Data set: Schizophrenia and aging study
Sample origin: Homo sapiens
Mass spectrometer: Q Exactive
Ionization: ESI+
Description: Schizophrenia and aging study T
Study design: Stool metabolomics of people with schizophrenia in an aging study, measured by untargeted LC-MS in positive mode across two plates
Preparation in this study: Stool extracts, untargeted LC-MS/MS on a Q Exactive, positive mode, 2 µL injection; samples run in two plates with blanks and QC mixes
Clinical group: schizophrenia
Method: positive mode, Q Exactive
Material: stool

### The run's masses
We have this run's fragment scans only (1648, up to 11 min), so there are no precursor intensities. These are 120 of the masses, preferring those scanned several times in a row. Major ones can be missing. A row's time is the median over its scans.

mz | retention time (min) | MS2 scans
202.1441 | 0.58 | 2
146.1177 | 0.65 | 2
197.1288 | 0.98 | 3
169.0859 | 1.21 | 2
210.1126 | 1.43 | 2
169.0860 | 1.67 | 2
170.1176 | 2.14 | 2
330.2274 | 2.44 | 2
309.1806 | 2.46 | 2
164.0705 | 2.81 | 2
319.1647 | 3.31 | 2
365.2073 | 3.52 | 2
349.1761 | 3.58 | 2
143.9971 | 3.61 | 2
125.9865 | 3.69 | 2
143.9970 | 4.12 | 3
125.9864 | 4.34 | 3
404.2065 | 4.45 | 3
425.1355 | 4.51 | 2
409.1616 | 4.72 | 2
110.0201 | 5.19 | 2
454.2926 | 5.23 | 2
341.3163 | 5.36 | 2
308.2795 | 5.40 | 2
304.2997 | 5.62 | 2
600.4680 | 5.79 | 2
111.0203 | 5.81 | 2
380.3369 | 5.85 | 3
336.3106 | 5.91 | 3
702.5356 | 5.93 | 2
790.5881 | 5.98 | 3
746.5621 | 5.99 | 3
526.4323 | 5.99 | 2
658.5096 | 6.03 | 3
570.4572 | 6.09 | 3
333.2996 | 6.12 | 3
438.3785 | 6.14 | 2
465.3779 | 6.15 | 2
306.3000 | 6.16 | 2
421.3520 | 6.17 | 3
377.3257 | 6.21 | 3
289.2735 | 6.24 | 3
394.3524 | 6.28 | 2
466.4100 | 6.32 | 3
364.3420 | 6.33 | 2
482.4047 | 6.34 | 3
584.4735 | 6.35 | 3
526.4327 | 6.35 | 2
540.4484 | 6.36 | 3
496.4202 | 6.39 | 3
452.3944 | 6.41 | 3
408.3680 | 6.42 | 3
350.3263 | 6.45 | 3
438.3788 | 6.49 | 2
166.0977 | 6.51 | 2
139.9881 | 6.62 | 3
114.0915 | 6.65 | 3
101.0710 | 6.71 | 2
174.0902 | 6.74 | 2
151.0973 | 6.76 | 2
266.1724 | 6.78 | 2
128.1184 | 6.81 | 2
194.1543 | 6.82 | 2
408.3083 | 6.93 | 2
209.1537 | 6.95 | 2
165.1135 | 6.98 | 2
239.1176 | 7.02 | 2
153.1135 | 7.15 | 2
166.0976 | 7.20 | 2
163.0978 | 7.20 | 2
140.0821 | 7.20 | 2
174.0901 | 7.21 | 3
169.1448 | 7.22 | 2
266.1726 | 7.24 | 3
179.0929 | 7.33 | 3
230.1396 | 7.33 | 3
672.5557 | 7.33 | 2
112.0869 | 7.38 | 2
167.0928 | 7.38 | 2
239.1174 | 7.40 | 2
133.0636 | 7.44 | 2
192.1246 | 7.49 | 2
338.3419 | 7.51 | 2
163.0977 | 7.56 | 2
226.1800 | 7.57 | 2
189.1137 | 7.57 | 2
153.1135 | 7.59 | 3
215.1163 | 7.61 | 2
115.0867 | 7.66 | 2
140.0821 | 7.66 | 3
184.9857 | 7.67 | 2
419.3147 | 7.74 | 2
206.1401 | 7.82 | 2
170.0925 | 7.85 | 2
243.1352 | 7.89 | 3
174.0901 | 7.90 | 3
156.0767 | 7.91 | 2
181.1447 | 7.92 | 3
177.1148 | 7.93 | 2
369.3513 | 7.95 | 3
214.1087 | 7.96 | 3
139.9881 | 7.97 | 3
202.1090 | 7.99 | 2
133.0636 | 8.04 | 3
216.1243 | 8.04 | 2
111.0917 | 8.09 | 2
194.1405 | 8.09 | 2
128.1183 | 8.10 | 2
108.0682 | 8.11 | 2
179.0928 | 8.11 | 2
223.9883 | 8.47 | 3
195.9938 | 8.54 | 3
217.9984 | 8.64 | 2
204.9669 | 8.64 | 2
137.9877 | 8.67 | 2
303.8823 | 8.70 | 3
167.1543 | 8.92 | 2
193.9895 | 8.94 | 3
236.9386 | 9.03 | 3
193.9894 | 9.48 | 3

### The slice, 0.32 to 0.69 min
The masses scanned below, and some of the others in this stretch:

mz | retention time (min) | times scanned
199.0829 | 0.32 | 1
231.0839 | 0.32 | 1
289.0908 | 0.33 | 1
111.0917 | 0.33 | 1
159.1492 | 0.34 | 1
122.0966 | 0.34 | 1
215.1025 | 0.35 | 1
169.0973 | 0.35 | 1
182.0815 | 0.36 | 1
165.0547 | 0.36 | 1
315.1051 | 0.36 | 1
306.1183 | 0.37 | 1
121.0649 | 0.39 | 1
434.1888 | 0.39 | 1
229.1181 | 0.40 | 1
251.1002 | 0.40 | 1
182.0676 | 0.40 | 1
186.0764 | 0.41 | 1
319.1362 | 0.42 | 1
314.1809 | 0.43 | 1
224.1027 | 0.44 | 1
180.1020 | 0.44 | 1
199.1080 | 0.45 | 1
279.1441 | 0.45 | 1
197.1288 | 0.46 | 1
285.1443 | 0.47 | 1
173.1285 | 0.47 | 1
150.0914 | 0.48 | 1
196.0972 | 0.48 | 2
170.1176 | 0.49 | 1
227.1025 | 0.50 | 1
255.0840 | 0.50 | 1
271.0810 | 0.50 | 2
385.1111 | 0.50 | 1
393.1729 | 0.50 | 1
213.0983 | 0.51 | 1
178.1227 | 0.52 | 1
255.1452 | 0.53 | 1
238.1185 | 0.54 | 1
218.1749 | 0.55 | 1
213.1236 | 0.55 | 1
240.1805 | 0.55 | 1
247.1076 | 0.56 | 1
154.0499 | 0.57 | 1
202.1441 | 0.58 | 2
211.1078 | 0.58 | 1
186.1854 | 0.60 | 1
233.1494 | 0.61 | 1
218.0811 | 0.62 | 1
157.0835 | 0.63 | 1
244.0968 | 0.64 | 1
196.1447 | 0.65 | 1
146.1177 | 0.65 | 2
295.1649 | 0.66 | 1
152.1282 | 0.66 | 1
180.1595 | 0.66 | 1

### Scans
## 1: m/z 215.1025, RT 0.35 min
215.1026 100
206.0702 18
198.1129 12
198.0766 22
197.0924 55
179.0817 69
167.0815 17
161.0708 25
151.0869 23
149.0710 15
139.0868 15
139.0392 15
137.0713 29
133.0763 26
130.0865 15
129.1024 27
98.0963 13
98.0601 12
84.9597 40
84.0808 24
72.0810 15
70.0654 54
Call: Ion C9H15N2O4+, likely [M+H]+ of C9H14N2O4; structure open. Estimated probability 0.91.
Annotated peaks:
70.0654: C4H8N+
72.0810: C4H10N+
84.0808: C5H10N+
98.0601: C5H8NO+
98.0963: C6H12N+
129.1024: C6H13N2O+ (loss of C3H2O3)
130.0865: C6H12NO2+ (loss of C3H3NO2)
133.0763: C8H9N2+
137.0713: C7H9N2O+ (loss of C2H6O3)
139.0392: C7H7O3+ (loss of C2H8N2O)
139.0868: C7H11N2O+ (loss of C2H4O3)
149.0710: C8H9N2O+
151.0869: C8H11N2O+ (loss of CH2O2 + H2O)
161.0708: C9H9N2O+ (loss of 3 H2O)
167.0815: C8H11N2O2+ (loss of CH4O2)
179.0817: C9H11N2O2+ (loss of 2 H2O)
197.0924: C9H13N2O3+ (loss of H2O)
198.0766: C9H12NO4+ (loss of NH3)
215.1026: precursor
Candidates for C9H14N2O4 [M+H]+, with the chance of each:
1-(5-methylpyrazin-2-yl)butane-1,2,3,4-tetrol, Cc1cnc(C(O)C(O)C(O)CO)cn1: 0.06
1-(6-methylpyrazin-2-yl)butane-1,2,3,4-tetrol, Cc1cncc(C(O)C(O)C(O)CO)n1: 0.04
other: 0.90

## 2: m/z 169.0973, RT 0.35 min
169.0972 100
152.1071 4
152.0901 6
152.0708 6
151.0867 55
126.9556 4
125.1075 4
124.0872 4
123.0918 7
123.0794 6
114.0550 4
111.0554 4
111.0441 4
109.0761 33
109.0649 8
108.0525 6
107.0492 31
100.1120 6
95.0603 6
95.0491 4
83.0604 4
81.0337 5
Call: Ion formula C8H13N2O2+; adduct and structure open. Estimated probability 1.00.
Annotated peaks:
81.0337: C5H5O+ (loss of C3H8N2O)
83.0604: C4H7N2+ (loss of C4H6O2)
95.0491: C6H7O+ (loss of C2H6N2O)
95.0603: C5H7N2+ (loss of C3H6O2)
107.0492: C7H7O+ (loss of CH6N2O)
109.0649: C7H9O+ (loss of CH4N2O)
109.0761: C6H9N2+ (loss of C2H4O2)
111.0441: C6H7O2+ (loss of C2H6N2)
111.0554: C5H7N2O+ (loss of C3H6O)
114.0550: C5H8NO2+ (loss of C3H5N)
123.0918: C7H11N2+ (loss of CH2O2)
125.1075: C7H13N2+ (loss of CO2)
151.0867: C8H11N2O+ (loss of H2O)
152.0708: C8H10NO2+ (loss of NH3)
169.0972: precursor

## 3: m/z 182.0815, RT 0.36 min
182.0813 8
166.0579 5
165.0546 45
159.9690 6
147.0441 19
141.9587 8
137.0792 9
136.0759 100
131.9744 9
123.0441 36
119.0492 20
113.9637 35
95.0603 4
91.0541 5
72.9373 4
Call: [M+H]+ of C9H11NO3; probably Tyrosine, NC(Cc1ccc(O)cc1)C(=O)O or a near isomer. Estimated probability 0.85.
Annotated peaks:
91.0541: C7H7+ (loss of C2H5NO3)
119.0492: C8H7O+ (loss of CH5NO2)
123.0441: C7H7O2+ (loss of C2H5NO)
136.0759: C8H10NO+ (loss of CH2O2)
147.0441: C9H7O2+ (loss of H2O + NH3)
165.0546: C9H9O3+ (loss of NH3)
182.0813: precursor
Candidates for C9H11NO3 [M+H]+, with the chance of each:
Tyrosine, NC(Cc1ccc(O)cc1)C(=O)O: 0.45
other: 0.55

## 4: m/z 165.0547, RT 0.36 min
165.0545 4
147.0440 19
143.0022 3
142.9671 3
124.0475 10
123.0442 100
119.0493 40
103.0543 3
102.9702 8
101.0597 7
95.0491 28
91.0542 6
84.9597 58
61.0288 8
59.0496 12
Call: Appears at about the same time as scan 3, and the two masses fit one molecule, C9H11NO3, as [M+H]+ there and [M+H-NH3]+ here. So this ion is probably C9H9O3+.
Annotated peaks:
61.0288: C2H5O2+
91.0542: C7H7+ (loss of C2H2O3)
95.0491: C6H7O+ (loss of C3H2O2)
119.0493: C8H7O+ (loss of CH2O2)
123.0442: C7H7O2+ (loss of C2H2O)
147.0440: C9H7O2+ (loss of H2O)
165.0545: precursor

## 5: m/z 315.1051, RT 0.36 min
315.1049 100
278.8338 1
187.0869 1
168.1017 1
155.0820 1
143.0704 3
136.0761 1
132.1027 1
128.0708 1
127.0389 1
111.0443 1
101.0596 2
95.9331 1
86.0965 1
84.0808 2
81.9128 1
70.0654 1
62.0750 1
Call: Fragments with one fitting formula: 155.0820 C7H11N2O2+, 143.0704 C7H11O3+, 136.0761 C8H10NO+, 128.0708 C6H10NO2+, 127.0389 C6H7O3+, 111.0443 C6H7O2+, 101.0596 C5H9O2+, 86.0965 C5H12N+, 84.0808 C5H10N+, 70.0654 C4H8N+. Ranked ion formulas (unconfirmed): C10H15N6O6+, score 0.15.

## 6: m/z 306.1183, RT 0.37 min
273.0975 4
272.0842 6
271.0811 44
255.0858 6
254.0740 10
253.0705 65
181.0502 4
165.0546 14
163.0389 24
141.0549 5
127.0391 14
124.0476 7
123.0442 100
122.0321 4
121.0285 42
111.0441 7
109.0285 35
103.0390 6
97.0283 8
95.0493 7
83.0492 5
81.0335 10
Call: Ion formula C12H20NO8+; adduct and structure open. Estimated probability 1.00.
Annotated peaks:
81.0335: C5H5O+
83.0492: C5H7O+
95.0493: C6H7O+
97.0283: C5H5O2+
103.0390: C4H7O3+
109.0285: C6H5O2+
111.0441: C6H7O2+
121.0285: C7H5O2+
123.0442: C7H7O2+
127.0391: C6H7O3+
141.0549: C7H9O3+
163.0389: C9H7O3+
165.0546: C9H9O3+
181.0502: C9H9O4+
253.0705: C12H13O6+ (loss of 2 H2O + NH3)
271.0811: C12H15O7+ (loss of H2O + NH3)

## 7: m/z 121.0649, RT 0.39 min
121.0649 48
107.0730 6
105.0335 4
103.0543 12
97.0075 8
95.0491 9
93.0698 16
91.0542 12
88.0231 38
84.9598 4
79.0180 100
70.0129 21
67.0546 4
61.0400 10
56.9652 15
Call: Ion formula C8H9O+; adduct and structure open. Estimated probability 0.97.
Annotated peaks:
79.0180: C5H3O+ (loss of C3H6)
91.0542: C7H7+ (loss of CH2O)
93.0698: C7H9+ (loss of CO)
95.0491: C6H7O+ (loss of C2H2)
103.0543: C8H7+ (loss of H2O)
105.0335: C7H5O+ (loss of CH4)
121.0649: precursor

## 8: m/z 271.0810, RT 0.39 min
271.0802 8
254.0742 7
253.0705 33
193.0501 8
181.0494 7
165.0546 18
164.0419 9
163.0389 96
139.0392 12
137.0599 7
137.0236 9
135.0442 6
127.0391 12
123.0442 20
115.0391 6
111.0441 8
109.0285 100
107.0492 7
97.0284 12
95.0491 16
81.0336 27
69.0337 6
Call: Ion formula C12H15O7+; adduct and structure open. Estimated probability 0.99.
Annotated peaks:
69.0337: C4H5O+
81.0336: C5H5O+
95.0491: C6H7O+
97.0284: C5H5O2+
107.0492: C7H7O+
109.0285: C6H5O2+
111.0441: C6H7O2+
115.0391: C5H7O3+
123.0442: C7H7O2+
127.0391: C6H7O3+
135.0442: C8H7O2+
137.0236: C7H5O3+
137.0599: C8H9O2+
139.0392: C7H7O3+
163.0389: C9H7O3+
165.0546: C9H9O3+
181.0494: C9H9O4+ (loss of C3H6O3)
193.0501: C10H9O4+ (loss of C2H6O3)
253.0705: C12H13O6+ (loss of H2O)
271.0802: precursor

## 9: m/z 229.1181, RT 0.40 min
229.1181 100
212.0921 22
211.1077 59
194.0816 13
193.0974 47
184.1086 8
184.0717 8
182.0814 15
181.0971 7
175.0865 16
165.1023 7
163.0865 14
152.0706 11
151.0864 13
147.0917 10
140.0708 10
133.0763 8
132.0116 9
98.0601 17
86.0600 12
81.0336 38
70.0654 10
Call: Ion formula C10H17N2O4+; adduct and structure open. Estimated probability 0.97.
Annotated peaks:
70.0654: C4H8N+
81.0336: C5H5O+
86.0600: C4H8NO+
98.0601: C5H8NO+
133.0763: C8H9N2+
140.0708: C7H10NO2+ (loss of C3H7NO2)
147.0917: C9H11N2+
151.0864: C8H11N2O+ (loss of C2H6O3)
152.0706: C8H10NO2+ (loss of C2H7NO2)
163.0865: C9H11N2O+
165.1023: C9H13N2O+ (loss of CH2O2 + H2O)
175.0865: C10H11N2O+ (loss of 3 H2O)
181.0971: C9H13N2O2+ (loss of CH4O2)
182.0814: C9H12NO3+ (loss of CH5NO)
193.0974: C10H13N2O2+ (loss of 2 H2O)
194.0816: C10H12NO3+ (loss of H2O + NH3)
211.1077: C10H15N2O3+ (loss of H2O)
212.0921: C10H14NO4+ (loss of NH3)
229.1181: precursor

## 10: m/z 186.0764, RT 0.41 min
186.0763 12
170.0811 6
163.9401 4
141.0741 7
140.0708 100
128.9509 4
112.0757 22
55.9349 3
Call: Ion formula C8H12NO4+; adduct and structure open. Estimated probability 1.00.
Annotated peaks:
112.0757: C6H10NO+ (loss of C2H2O3)
140.0708: C7H10NO2+ (loss of CH2O2)
186.0763: precursor
Candidates for C8H11NO4 [M+H]+, with the chance of each:
1-(2-oxopropanoyl)pyrrolidine-2-carboxylic acid, CC(=O)C(=O)N1CCCC1C(=O)O: 0.23
other: 0.77

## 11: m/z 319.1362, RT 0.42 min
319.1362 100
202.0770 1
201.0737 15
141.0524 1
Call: Ion formula C12H24NaO8+; adduct and structure open. Estimated probability 0.99.
Annotated peaks:
141.0524: C5H10NaO3+
201.0737: C7H14NaO5+
319.1362: precursor
Candidates for C12H24O8 [M+Na]+, with the chance of each:
O=C(CCC(CO)(CO)CO)OCC(CO)(CO)CO: 0.14
other: 0.86

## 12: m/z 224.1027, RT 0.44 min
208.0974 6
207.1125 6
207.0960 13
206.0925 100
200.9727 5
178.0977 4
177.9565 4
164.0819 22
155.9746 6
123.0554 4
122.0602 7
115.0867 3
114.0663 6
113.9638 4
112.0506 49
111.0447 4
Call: Ion C10H14N3O3+, likely [M+H]+ of C10H13N3O3; structure open. Estimated probability 0.70.
Annotated peaks:
112.0506: C4H6N3O+
114.0663: C4H8N3O+
122.0602: C7H8NO+
123.0554: C6H7N2O+
164.0819: C8H10N3O+ (loss of C2H4O2)
206.0925: C10H12N3O2+ (loss of H2O)

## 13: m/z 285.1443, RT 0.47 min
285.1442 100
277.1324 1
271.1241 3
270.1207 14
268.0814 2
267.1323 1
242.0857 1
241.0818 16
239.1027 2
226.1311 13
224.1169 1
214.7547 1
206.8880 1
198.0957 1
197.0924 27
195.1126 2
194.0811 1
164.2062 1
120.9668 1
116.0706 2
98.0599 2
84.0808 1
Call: [M+H]+ of Palythene (C13H20N2O5); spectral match. CC=CNC1=C(OC)C(=NCC(=O)O)CC(O)(CO)C1 The isomer CCC=NC1=C(OC)C(=NCC(=O)O)CC(O)(CO)C1 fits about as well.
Annotated peaks:
195.1126: C10H15N2O2+ (loss of C3H6O3)
197.0924: C9H13N2O3+ (loss of C4H8O2)
226.1311: C11H18N2O3+•
239.1027: C11H15N2O4+ (loss of C2H6O)
241.0818: C10H13N2O5+ (loss of C3H8)
270.1207: C12H18N2O5+•
285.1442: precursor

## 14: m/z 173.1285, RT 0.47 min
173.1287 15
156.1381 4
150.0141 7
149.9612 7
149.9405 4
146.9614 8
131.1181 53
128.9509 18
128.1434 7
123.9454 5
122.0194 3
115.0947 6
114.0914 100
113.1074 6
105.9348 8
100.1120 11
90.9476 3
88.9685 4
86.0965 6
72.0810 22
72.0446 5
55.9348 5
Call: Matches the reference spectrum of N-(4-acetamidobutyl)acetamide. Formula C8H16N2O2, ion [M+H]+, structure CC(=O)NCCCCNC(C)=O. Class: Carboxylic acids and derivatives.
Annotated peaks:
72.0446: C3H6NO+
72.0810: C4H10N+
86.0965: C5H12N+ (loss of C3H5NO2)
113.1074: C6H13N2+ (loss of C2H4O2)
114.0914: C6H12NO+ (*CCCCNC(C)=O)
131.1181: C6H15N2O+ (loss of C2H2O)
173.1287: precursor

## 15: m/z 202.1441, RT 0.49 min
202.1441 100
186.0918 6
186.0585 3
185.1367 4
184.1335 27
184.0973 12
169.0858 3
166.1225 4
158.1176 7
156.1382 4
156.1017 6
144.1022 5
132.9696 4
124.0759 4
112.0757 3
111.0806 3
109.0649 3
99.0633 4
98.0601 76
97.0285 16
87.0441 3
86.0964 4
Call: Ion C10H20NO3+, likely [M+H]+ of C10H19NO3; structure open. Estimated probability 0.75.
Annotated peaks:
86.0964: C5H12N+
97.0285: C5H5O2+
98.0601: C5H8NO+
109.0649: C7H9O+
111.0806: C7H11O+ (loss of C3H9NO2)
112.0757: C6H10NO+ (loss of C4H10O2)
124.0759: C7H10NO+
144.1022: C7H14NO2+ (loss of C3H6O)
156.1017: C8H14NO2+ (loss of C2H6O)
156.1382: C9H18NO+ (loss of CH2O2)
158.1176: C8H16NO2+ (loss of C2H4O)
166.1225: C10H16NO+ (loss of 2 H2O)
184.1335: C10H18NO2+ (loss of H2O)
202.1441: precursor

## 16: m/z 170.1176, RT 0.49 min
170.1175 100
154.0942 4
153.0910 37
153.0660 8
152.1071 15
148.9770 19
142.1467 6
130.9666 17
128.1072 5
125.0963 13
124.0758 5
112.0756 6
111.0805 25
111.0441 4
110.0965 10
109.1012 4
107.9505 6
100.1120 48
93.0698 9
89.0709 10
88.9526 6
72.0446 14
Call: Ion formula C9H16NO2+; adduct and structure open. Estimated probability 0.99.
Annotated peaks:
72.0446: C3H6NO+ (loss of C6H10O)
93.0698: C7H9+ (loss of C2H7NO2)
100.1120: C6H14N+ (loss of C3H2O2)
109.1012: C8H13+ (loss of CH3NO2)
110.0965: C7H12N+ (loss of C2H4O2)
111.0441: C6H7O2+ (loss of C3H9N)
111.0805: C7H11O+ (loss of C2H5NO)
112.0756: C6H10NO+ (loss of C3H6O)
124.0758: C7H10NO+ (loss of C2H6O)
125.0963: C8H13O+ (loss of CH3NO)
128.1072: C7H14NO+ (loss of C2H2O)
152.1071: C9H14NO+ (loss of H2O)
153.0910: C9H13O2+ (loss of NH3)
170.1175: precursor

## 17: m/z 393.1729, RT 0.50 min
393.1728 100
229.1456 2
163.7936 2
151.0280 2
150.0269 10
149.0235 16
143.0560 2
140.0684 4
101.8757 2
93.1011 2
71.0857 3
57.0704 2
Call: Fragments with one fitting formula: 71.0857 C5H11+, 57.0704 C4H9+.

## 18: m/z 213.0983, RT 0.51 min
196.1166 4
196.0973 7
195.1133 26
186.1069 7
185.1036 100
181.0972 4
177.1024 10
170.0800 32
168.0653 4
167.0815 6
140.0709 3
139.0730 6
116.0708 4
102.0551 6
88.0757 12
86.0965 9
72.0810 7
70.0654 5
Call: Ion C8H13N4O3+, likely [M+H]+ of C8H12N4O3; structure open. Estimated probability 0.93. Likely class: Diazines.
Annotated peaks:
70.0654: C4H8N+
72.0810: C4H10N+
86.0965: C5H12N+
88.0757: C4H10NO+
102.0551: C4H8NO2+
116.0708: C5H10NO2+ (loss of C3H3N3O)
170.0800: C6H10N4O2+•
185.1036: C7H13N4O2+ (loss of CO)
Candidates for C8H12N4O3 [M+H]+, with the chance of each:
CN(C=O)c1c(N)n(C)c(=O)n(C)c1=O: 0.42
COc1nc(N)nc(OC)c1N(C)C=O (in silico): 0.03
other: 0.55

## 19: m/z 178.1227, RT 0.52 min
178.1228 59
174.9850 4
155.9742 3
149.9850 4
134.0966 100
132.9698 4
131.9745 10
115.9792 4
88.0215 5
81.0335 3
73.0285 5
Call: Ion C11H16NO+, likely [M+H]+ of C11H15NO; structure open. Estimated probability 0.95.
Annotated peaks:
134.0966: C9H12N+ (loss of C2H4O)
178.1228: precursor

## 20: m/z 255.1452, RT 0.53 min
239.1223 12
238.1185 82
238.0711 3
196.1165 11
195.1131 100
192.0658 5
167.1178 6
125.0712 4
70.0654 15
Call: Ion formula C11H19N4O3+; adduct and structure open. Estimated probability 0.96.
Annotated peaks:
70.0654: C4H8N+
167.1178: C9H15N2O+ (loss of C2H4N2O2)
195.1131: C10H15N2O2+ (loss of CH4N2O)
238.1185: C11H16N3O3+ (loss of NH3)

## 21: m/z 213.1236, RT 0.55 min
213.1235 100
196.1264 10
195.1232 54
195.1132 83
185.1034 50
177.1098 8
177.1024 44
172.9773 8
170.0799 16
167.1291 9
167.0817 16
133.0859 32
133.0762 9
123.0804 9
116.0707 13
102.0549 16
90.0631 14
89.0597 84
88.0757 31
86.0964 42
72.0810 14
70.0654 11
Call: Ion C10H17N2O3+, likely [M+H]+ of C10H16N2O3; structure open. Estimated probability 0.93.
Annotated peaks:
70.0654: C4H8N+
72.0810: C4H10N+
86.0964: C5H12N+
88.0757: C4H10NO+
89.0597: C4H9O2+
102.0549: C4H8NO2+
116.0707: C5H10NO2+ (loss of C5H7NO)
123.0804: C8H11O+ (loss of C2H6N2O2)
133.0762: C8H9N2+
133.0859: C6H13O3+ (loss of C4H4N2)
167.0817: C8H11N2O2+ (loss of C2H6O)
177.1024: C10H13N2O+ (loss of 2 H2O)
195.1132: C10H15N2O2+ (loss of H2O)
213.1235: precursor
Candidates for C10H16N2O3 [M+H]+, with the chance of each:
OCCc1cnc(CCO)c(CCO)n1 (in silico): 0.13
other: 0.87

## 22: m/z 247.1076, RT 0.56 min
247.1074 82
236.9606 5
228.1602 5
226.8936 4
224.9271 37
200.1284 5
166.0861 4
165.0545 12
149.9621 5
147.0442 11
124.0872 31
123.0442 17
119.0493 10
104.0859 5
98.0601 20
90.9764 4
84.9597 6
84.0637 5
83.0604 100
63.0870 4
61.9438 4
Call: Ion C13H15N2O3+, likely [M+H]+ of C13H14N2O3; structure open. Estimated probability 0.88.
Annotated peaks:
83.0604: C4H7N2+
98.0601: C5H8NO+
119.0493: C8H7O+
123.0442: C7H7O2+
147.0442: C9H7O2+
165.0545: C9H9O3+ (loss of C4H6N2)
166.0861: C9H12NO2+ (loss of C4H3NO)
247.1074: precursor

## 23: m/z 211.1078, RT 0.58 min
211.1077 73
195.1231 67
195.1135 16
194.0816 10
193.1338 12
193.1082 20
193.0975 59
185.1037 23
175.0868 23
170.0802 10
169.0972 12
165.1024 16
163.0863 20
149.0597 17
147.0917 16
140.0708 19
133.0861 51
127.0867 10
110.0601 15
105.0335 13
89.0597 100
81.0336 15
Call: Ion formula C10H15N2O3+; adduct and structure open. Estimated probability 0.99.
Annotated peaks:
81.0336: C5H5O+
89.0597: C4H9O2+
105.0335: C7H5O+
110.0601: C6H8NO+
127.0867: C6H11N2O+ (loss of C4H4O2)
133.0861: C6H13O3+ (loss of C4H2N2)
140.0708: C7H10NO2+ (loss of C3H5NO)
147.0917: C9H11N2+ (loss of CH2O2 + H2O)
149.0597: C9H9O2+ (loss of CH6N2O)
163.0863: C9H11N2O+ (loss of CH4O2)
165.1024: C9H13N2O+ (loss of CH2O2)
169.0972: C8H13N2O2+ (loss of C2H2O)
175.0868: C10H11N2O+ (loss of 2 H2O)
193.0975: C10H13N2O2+ (loss of H2O)
194.0816: C10H12NO3+ (loss of NH3)
211.1077: precursor

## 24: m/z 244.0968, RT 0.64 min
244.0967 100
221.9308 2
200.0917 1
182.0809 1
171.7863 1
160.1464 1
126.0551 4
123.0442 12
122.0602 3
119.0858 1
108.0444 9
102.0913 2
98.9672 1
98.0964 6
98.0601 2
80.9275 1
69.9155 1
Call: Ion formula C14H14NO3+; adduct and structure open. Estimated probability 1.00.
Annotated peaks:
98.0601: C5H8NO+
108.0444: C6H6NO+
119.0858: C9H11+
122.0602: C7H8NO+
123.0442: C7H7O2+
126.0551: C6H8NO2+
244.0967: precursor

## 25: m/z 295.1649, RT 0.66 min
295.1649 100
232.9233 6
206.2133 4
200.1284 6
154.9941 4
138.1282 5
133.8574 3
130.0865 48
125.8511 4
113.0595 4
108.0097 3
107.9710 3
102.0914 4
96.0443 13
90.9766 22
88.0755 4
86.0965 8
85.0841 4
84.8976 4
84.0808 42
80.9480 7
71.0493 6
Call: Ion formula C15H23N2O4+; adduct and structure open. Estimated probability 0.92.
Annotated peaks:
71.0493: C4H7O+
84.0808: C5H10N+
86.0965: C5H12N+
88.0755: C4H10NO+
96.0443: C5H6NO+
102.0914: C5H12NO+
113.0595: C6H9O2+
130.0865: C6H12NO2+
138.1282: C9H16N+
200.1284: C10H18NO3+ (loss of C5H5NO)
295.1649: precursor

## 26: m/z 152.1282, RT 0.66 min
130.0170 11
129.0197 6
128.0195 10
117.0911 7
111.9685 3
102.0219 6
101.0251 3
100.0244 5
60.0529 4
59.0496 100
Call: Ion C6H18NO3+, likely [M+NH4]+ of C6H14O3; structure open. Estimated probability 0.94. Likely class: Organooxygen compounds.
Annotated peaks:
59.0496: C3H7O+
117.0911: C6H13O2+ (loss of H2O + NH3)
Candidates for C6H14O3 [M+NH4]+, with the chance of each:
poly(propylene glycol) macromolecule, CC(O)COC(C)CO: 0.11
1,1'-oxydi-2-propanol, CC(O)COCC(C)O: 0.07
other: 0.82

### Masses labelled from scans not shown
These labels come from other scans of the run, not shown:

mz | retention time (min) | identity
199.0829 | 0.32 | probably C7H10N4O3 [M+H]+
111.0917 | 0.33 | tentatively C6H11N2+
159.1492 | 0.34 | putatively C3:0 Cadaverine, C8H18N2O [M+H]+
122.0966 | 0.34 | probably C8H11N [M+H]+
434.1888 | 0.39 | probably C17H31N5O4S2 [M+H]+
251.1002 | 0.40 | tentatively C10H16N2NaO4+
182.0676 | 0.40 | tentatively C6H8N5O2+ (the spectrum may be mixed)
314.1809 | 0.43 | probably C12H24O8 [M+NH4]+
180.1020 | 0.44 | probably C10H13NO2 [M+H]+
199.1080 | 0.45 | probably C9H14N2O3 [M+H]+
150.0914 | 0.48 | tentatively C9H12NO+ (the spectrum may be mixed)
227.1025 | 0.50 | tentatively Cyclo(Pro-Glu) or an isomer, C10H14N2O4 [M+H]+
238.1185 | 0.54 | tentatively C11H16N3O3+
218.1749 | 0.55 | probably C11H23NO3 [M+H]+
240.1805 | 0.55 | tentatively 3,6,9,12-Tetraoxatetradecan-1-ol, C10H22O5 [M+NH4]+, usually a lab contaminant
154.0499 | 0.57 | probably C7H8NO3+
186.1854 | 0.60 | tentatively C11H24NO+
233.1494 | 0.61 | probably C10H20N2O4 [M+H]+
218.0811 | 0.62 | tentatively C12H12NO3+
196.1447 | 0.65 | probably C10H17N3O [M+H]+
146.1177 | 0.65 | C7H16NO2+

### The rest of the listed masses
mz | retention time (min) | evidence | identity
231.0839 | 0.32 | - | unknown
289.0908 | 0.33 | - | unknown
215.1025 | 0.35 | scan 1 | probably C9H14N2O4 [M+H]+
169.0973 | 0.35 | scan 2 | C8H13N2O2+
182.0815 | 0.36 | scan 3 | likely Tyrosine or an isomer, C9H11NO3 [M+H]+
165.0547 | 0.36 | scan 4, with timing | probably [M+H-NH3]+ of the molecule that gives 182.0815 (likely Tyrosine or an isomer)
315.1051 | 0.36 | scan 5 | unknown
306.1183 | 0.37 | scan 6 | C12H20NO8+
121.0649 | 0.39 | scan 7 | C8H9O+
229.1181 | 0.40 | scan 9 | C10H17N2O4+
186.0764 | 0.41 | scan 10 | C8H12NO4+
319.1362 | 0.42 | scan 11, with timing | probably [M+Na]+ of the molecule that gives 314.1809 (C12H24O8)
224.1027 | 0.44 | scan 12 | probably C10H13N3O3 [M+H]+
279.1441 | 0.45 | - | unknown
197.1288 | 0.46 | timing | probably [M+NH4]+ of the molecule that gives 180.1020 (C10H13NO2)
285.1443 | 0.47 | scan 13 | putatively Palythene or an isomer, C13H20N2O5 [M+H]+
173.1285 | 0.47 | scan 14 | putatively N-(4-acetamidobutyl)acetamide, C8H16N2O2 [M+H]+
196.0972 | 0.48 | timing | probably [M+H-NH3]+ of the molecule that gives 213.1236 (C10H16N2O3)
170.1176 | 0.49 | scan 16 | C9H16NO2+
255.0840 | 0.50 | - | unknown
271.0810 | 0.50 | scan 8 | C12H15O7+
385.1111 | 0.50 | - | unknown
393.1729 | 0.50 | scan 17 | unknown
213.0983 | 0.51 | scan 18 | probably C8H12N4O3 [M+H]+
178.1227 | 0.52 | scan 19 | probably C11H15NO [M+H]+
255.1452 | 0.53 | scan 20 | C11H19N4O3+
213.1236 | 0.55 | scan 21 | probably C10H16N2O3 [M+H]+
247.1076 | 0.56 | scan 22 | probably C13H14N2O3 [M+H]+
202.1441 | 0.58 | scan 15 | probably C10H19NO3 [M+H]+
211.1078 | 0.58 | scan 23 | C10H15N2O3+
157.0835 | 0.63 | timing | probably [M+Na]+ of the molecule that gives 152.1282 (C6H14O3)
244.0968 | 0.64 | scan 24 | C14H14NO3+
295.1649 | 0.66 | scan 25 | C15H23N2O4+
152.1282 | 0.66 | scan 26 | probably C6H14O3 [M+NH4]+
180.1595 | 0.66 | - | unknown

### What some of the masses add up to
- At 0.36 min, 2 masses probably come from one molecule, likely Tyrosine or an isomer (C9H11NO3): 182.0815 [M+H]+ and 165.0547 [M+H-NH3]+.
- At 0.43 min, 2 masses probably come from one molecule, C12H24O8: 314.1809 [M+NH4]+ and 319.1362 [M+Na]+.
- At 0.44 min, 2 masses probably come from one molecule, C10H13NO2: 180.1020 [M+H]+ and 197.1288 [M+NH4]+.
- At 0.55 min, 2 masses probably come from one molecule, C10H16N2O3: 213.1236 [M+H]+ and 196.0972 [M+H-NH3]+.
- At 0.66 min, 2 masses probably come from one molecule, C6H14O3: 152.1282 [M+NH4]+ and 157.0835 [M+Na]+.